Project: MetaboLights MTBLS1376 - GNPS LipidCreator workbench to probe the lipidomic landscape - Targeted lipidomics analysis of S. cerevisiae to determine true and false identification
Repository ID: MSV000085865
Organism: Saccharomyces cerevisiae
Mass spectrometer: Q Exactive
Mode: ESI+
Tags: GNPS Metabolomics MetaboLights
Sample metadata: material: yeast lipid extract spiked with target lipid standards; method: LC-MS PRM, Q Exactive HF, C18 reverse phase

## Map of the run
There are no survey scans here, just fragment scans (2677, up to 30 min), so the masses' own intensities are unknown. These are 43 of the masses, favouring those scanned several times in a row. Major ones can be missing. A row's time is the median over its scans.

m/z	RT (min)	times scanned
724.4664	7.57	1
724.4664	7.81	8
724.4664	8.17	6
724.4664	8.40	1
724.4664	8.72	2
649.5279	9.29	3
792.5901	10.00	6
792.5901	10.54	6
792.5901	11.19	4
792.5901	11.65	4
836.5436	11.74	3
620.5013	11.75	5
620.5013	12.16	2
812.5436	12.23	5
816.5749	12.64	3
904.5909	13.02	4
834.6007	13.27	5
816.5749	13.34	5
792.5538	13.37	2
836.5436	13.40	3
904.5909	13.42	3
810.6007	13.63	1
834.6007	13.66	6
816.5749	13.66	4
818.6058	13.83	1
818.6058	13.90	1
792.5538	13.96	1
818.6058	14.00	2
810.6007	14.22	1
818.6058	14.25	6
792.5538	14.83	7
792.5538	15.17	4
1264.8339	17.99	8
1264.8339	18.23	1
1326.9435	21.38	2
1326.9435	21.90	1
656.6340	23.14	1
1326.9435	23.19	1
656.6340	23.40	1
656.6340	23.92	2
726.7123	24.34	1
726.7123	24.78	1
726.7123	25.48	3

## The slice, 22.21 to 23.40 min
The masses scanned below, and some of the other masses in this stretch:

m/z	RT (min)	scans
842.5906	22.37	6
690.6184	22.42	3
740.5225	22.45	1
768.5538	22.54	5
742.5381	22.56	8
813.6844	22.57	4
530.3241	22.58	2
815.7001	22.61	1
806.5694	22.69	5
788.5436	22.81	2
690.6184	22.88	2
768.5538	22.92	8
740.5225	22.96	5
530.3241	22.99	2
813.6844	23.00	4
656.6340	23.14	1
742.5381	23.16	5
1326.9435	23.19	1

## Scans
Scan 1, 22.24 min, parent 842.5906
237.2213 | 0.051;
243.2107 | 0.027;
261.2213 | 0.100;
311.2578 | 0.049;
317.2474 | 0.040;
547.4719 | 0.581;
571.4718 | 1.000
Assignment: Best ion formula, uncertain: C46H85NO10P+.
Fragment ions: m/z 571.4718 C37H63O4+; m/z 547.4719 C35H63O4+; m/z 311.2578 C19H35O3+; m/z 261.2213 C18H29O+; m/z 237.2213 C16H29O+

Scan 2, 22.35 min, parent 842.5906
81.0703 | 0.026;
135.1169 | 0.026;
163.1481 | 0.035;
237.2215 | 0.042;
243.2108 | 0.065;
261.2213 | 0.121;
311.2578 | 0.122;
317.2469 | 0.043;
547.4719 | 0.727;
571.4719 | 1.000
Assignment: Best ion formula, uncertain: C46H85NO10P+.
Fragment ions: m/z 571.4719 C37H63O4+; m/z 547.4719 C35H63O4+; m/z 317.2469 C21H33O2+; m/z 311.2578 C19H35O3+; m/z 261.2213 C18H29O+; m/z 243.2108 C18H27+; m/z 237.2215 C16H29O+

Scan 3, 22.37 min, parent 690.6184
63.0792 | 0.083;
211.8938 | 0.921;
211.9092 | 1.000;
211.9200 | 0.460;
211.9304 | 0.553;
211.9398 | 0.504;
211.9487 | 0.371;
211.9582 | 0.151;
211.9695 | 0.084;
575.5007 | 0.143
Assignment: Likely inorganic or metal-containing ion. Confidence 0.80.

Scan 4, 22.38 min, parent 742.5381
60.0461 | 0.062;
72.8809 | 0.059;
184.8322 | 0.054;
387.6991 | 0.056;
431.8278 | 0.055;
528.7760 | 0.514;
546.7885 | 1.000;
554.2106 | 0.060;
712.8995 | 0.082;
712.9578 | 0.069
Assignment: Best ion formula, uncertain: C41H77NO8P+. This spectrum alone may not be enough to confirm it. Much of the strong signal is not assigned to this ion.

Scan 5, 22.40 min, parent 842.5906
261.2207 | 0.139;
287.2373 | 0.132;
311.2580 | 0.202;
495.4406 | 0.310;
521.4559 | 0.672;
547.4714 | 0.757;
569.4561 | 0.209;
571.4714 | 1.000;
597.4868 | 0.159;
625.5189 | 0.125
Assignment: Best ion formula, uncertain: C46H85NO10P+. Confidence 0.74.
Fragment ions: m/z 571.4714 C37H63O4+; m/z 547.4714 C35H63O4+; m/z 521.4559 C33H61O4+; m/z 495.4406 C31H59O4+; m/z 311.2580 C19H35O3+; m/z 287.2373 C20H31O+; m/z 261.2207 C18H29O+

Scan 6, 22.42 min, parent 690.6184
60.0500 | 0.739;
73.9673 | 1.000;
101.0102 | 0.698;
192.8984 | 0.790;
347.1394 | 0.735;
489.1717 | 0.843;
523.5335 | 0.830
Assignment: Likely inorganic or metal-containing ion. This scan alone may not settle the call. Confidence 0.78.

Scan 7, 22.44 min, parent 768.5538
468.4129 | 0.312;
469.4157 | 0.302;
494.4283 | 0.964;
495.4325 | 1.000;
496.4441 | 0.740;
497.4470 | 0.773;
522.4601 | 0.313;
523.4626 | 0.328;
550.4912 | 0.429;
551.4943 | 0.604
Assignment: A weak lead: PA 40:5, C43H75O8P, [M+NH4]+.

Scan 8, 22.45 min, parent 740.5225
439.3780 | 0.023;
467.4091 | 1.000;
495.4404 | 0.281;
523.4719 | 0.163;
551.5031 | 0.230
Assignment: Ranked ion formulas (unconfirmed): C41H75NO8P+, score 0.88. Top candidate: [M+H]+ of C41H74NO8P. Assuming C41H75NO8P+: assigned ions: 551.5031 C35H67O4+, 523.4719 C33H63O4+, 495.4404 C31H59O4+, 467.4091 C29H55O4+.

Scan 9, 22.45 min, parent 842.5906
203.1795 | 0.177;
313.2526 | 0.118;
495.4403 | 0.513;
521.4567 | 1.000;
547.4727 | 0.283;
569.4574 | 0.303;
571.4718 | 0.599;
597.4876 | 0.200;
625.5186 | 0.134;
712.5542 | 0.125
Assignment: Best ion formula, uncertain: C46H85NO10P+. Confidence 0.74.
Fragment ions: m/z 712.5542 C45H77O4P+•; m/z 571.4718 C37H63O4+; m/z 569.4574 C37H61O4+; m/z 547.4727 C35H63O4+; m/z 521.4567 C33H61O4+; m/z 495.4403 C31H59O4+; m/z 313.2526 C22H33O+; m/z 203.1795 C15H23+

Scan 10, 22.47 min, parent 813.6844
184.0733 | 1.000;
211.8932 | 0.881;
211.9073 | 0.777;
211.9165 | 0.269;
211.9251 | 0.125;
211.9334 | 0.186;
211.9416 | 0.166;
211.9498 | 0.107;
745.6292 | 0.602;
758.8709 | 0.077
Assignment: sphingomyelin; SM 42:2;O2; C47H93N2O6P; [M+H]+.
Fragment ions: m/z 184.0733 C5H15NO4P+

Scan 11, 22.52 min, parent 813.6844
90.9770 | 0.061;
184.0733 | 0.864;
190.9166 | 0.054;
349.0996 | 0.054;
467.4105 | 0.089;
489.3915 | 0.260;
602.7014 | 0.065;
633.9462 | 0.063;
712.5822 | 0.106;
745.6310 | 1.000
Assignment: SM 42:2;O2, C47H93N2O6P, [M+H]+; sphingomyelin by its class-specific fragments.
Fragment ions: m/z 184.0733 C5H15NO4P+

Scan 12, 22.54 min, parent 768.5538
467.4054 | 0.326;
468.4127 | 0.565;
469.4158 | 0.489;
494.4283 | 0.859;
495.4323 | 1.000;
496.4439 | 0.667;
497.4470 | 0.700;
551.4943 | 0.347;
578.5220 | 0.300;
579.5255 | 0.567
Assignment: A weak lead: PA 40:5, C43H75O8P, [M+NH4]+.

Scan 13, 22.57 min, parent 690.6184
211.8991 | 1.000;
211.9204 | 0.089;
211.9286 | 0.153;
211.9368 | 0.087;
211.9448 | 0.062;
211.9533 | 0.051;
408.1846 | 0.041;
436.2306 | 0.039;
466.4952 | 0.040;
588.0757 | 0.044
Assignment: Likely inorganic or metal-containing ion. Confidence 0.80.

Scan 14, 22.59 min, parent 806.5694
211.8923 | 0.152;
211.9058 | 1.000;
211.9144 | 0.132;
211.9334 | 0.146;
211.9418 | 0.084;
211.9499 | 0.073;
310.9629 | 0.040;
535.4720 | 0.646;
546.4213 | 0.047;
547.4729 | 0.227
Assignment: Best ion formula, uncertain: C46H81NO8P+. Much of the strong signal is not assigned to this ion.

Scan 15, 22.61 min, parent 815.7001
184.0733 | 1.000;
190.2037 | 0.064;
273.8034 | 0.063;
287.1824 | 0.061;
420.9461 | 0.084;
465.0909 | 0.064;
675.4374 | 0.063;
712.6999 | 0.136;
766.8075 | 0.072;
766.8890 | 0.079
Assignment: [M+H]+ of SM 42:1;O2, C47H95N2O6P (rule-based lipid annotation).
Fragment ions: m/z 184.0733 C5H15NO4P+

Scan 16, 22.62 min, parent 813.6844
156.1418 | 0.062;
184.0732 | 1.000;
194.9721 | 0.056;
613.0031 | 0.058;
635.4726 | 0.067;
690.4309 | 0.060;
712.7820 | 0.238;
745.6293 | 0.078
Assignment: Lipid: SM 42:2;O2 (C47H93N2O6P, [M+H]+).
Fragment ions: m/z 184.0732 C5H15NO4P+

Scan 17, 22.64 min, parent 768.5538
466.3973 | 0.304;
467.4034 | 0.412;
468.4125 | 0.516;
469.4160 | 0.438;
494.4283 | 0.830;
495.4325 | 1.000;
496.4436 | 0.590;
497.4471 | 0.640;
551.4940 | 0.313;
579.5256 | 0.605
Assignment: A weak lead: PA 40:5, C43H75O8P, [M+NH4]+.

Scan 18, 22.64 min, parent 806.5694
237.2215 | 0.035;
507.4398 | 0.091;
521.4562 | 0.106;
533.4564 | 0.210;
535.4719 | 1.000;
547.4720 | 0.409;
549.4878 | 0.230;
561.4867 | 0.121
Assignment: Best ion formula, uncertain: C46H81NO8P+. This scan alone may not settle the call. Confidence 0.72.
Fragment ions: m/z 561.4867 C36H65O4+; m/z 549.4878 C35H65O4+; m/z 547.4720 C35H63O4+; m/z 535.4719 C34H63O4+; m/z 533.4564 C34H61O4+; m/z 521.4562 C33H61O4+; m/z 507.4398 C32H59O4+

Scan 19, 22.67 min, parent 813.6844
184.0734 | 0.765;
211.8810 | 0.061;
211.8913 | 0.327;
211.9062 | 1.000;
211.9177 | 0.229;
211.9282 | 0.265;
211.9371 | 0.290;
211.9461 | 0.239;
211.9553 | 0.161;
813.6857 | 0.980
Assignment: [M+H]+ of SM 42:2;O2, C47H93N2O6P (rule-based lipid annotation).
Fragment ions: m/z 813.6857 C47H94N2O6P+ precursor; m/z 184.0734 C5H15NO4P+

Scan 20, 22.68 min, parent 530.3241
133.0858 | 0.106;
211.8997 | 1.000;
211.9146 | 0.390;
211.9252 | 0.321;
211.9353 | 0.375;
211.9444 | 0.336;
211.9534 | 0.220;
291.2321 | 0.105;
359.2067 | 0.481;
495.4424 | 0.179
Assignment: Fragments with one fitting formula: 133.0858 C6H13O3+.

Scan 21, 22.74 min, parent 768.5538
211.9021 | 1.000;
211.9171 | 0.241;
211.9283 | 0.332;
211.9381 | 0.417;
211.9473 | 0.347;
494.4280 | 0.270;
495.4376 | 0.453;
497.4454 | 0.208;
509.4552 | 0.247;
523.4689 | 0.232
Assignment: Best ion formula, uncertain: C43H79NO8P+. Much of the strong signal is not assigned to this ion.

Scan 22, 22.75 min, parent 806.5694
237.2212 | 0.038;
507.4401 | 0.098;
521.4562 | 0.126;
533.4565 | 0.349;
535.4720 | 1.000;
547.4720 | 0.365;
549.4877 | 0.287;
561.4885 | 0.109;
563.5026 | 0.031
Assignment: Best ion formula, uncertain: C46H81NO8P+. This scan alone may not settle the call. Confidence 0.72.
Fragment ions: m/z 561.4885 C36H65O4+; m/z 549.4877 C35H65O4+; m/z 547.4720 C35H63O4+; m/z 535.4720 C34H63O4+; m/z 533.4565 C34H61O4+; m/z 521.4562 C33H61O4+; m/z 507.4401 C32H59O4+

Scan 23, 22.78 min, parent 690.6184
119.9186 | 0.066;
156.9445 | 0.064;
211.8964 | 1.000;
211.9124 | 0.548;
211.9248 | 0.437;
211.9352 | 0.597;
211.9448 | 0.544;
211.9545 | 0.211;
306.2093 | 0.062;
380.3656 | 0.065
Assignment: Likely inorganic or metal-containing ion. Confidence 0.80.

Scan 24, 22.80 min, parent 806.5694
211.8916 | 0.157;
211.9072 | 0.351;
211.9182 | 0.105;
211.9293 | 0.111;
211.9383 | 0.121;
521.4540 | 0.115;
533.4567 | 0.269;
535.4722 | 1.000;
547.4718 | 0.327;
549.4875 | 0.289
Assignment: Best ion formula, uncertain: C46H81NO8P+. This scan alone may not settle the call. Confidence 0.71.
Fragment ions: m/z 549.4875 C35H65O4+; m/z 547.4718 C35H63O4+; m/z 535.4722 C34H63O4+; m/z 533.4567 C34H61O4+

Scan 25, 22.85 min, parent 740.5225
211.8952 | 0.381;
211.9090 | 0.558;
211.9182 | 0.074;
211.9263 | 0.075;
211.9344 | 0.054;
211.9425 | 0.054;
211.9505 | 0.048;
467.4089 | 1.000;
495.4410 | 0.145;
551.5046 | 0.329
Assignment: Best ion formula, uncertain: C41H75NO8P+. Confidence 0.54.
Fragment ions: m/z 551.5046 C35H67O4+ (loss of C6H8NO4P); m/z 495.4410 C31H59O4+; m/z 467.4089 C29H55O4+

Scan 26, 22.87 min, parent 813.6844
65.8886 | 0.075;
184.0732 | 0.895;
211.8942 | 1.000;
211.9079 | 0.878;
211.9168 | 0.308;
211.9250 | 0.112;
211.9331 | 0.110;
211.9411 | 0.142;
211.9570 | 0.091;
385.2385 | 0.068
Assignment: Fragments are those of a sphingomyelin. Mass fits SM 42:2;O2, C47H93N2O6P, as [M+H]+.
Fragment ions: m/z 184.0732 C5H15NO4P+

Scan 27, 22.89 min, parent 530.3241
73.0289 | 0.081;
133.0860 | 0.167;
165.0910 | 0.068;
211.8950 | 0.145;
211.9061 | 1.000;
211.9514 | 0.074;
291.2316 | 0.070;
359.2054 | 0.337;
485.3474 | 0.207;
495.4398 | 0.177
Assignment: Fragments with one fitting formula: 133.0860 C6H13O3+, 73.0289 C3H5O2+.

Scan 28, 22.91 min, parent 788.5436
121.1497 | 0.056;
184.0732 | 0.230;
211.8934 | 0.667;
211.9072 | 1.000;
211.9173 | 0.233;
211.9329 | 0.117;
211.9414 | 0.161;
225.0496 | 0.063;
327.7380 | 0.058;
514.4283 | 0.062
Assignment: Best ion formula, uncertain: C42H79NO10P+. Much of the strong signal is not assigned to this ion.

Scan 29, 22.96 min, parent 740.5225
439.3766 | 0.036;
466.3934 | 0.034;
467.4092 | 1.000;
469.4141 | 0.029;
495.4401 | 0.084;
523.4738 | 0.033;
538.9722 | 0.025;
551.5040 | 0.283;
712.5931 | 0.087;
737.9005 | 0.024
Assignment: Ranked ion formulas (unconfirmed): C41H75NO8P+, score 0.77. Top candidate: [M+H]+ of C41H74NO8P. Assuming C41H75NO8P+: assigned ions: 551.5040 C35H67O4+, 495.4401 C31H59O4+, 467.4092 C29H55O4+.

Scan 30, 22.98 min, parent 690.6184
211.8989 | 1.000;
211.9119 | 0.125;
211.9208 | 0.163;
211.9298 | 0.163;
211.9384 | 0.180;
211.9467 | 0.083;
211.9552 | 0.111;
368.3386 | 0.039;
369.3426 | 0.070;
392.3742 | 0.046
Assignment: Likely inorganic or metal-containing ion. Confidence 0.80.

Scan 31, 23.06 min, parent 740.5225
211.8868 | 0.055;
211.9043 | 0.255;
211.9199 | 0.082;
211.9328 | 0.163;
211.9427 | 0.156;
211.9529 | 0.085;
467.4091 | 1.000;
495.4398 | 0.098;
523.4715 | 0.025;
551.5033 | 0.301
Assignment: Best ion formula, uncertain: C41H75NO8P+. Confidence 0.54.
Fragment ions: m/z 551.5033 C35H67O4+ (loss of C6H8NO4P); m/z 495.4398 C31H59O4+; m/z 467.4091 C29H55O4+

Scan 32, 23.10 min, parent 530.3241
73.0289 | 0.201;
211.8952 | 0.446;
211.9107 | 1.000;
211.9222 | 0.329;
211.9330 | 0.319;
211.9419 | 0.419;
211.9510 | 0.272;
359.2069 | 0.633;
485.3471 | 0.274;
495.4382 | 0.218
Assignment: Fragments with one fitting formula: 73.0289 C3H5O2+.

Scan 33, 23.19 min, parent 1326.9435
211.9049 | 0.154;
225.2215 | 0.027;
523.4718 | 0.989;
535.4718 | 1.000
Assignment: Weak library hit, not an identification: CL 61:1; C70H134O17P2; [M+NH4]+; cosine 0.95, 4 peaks.

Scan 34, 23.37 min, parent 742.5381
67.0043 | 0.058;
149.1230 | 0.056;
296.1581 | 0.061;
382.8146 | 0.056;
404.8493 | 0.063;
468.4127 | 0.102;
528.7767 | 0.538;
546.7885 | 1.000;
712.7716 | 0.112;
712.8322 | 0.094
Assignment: Best ion formula, uncertain: C41H77NO8P+. This scan alone may not settle the call. Much of the strong signal is not assigned to this ion.

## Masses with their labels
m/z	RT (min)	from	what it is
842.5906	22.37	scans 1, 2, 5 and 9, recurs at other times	tentatively C46H85NO10P+ (perhaps background, or a peak's tail)
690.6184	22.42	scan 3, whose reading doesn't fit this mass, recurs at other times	unknown (perhaps background, or a peak's tail)
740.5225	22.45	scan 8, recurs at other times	unknown (perhaps background, or a peak's tail)
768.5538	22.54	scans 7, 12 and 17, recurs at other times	tentatively PA 40:5, C43H75O8P [M+NH4]+ (perhaps background, or a peak's tail)
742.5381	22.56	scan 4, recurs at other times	tentatively C41H77NO8P+ (the spectrum may be mixed) (perhaps background, or a peak's tail)
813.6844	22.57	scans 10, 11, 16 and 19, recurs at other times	SM 42:2;O2, C47H93N2O6P [M+H]+ (perhaps background, or a peak's tail)
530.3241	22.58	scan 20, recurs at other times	unknown (perhaps background, or a peak's tail)
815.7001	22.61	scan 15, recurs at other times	SM 42:1;O2, C47H95N2O6P [M+H]+ (perhaps background, or a peak's tail)
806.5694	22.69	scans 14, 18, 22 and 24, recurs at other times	tentatively C46H81NO8P+ (the spectrum may be mixed) (perhaps background, or a peak's tail)
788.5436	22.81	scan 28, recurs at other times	tentatively C42H79NO10P+ (the spectrum may be mixed) (perhaps background, or a peak's tail)
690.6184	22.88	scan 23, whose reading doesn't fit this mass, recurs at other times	unknown (perhaps background, or a peak's tail)
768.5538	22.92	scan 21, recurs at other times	tentatively C43H79NO8P+ (the spectrum may be mixed) (perhaps background, or a peak's tail)
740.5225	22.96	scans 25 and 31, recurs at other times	tentatively C41H75NO8P+ (perhaps background, or a peak's tail)
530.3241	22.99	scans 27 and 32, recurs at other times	unknown (perhaps background, or a peak's tail)
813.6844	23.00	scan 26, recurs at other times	SM 42:2;O2, C47H93N2O6P [M+H]+ (perhaps background, or a peak's tail)
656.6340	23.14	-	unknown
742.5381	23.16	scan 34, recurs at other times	tentatively C41H77NO8P+ (the spectrum may be mixed) (perhaps background, or a peak's tail)
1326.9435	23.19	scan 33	unknown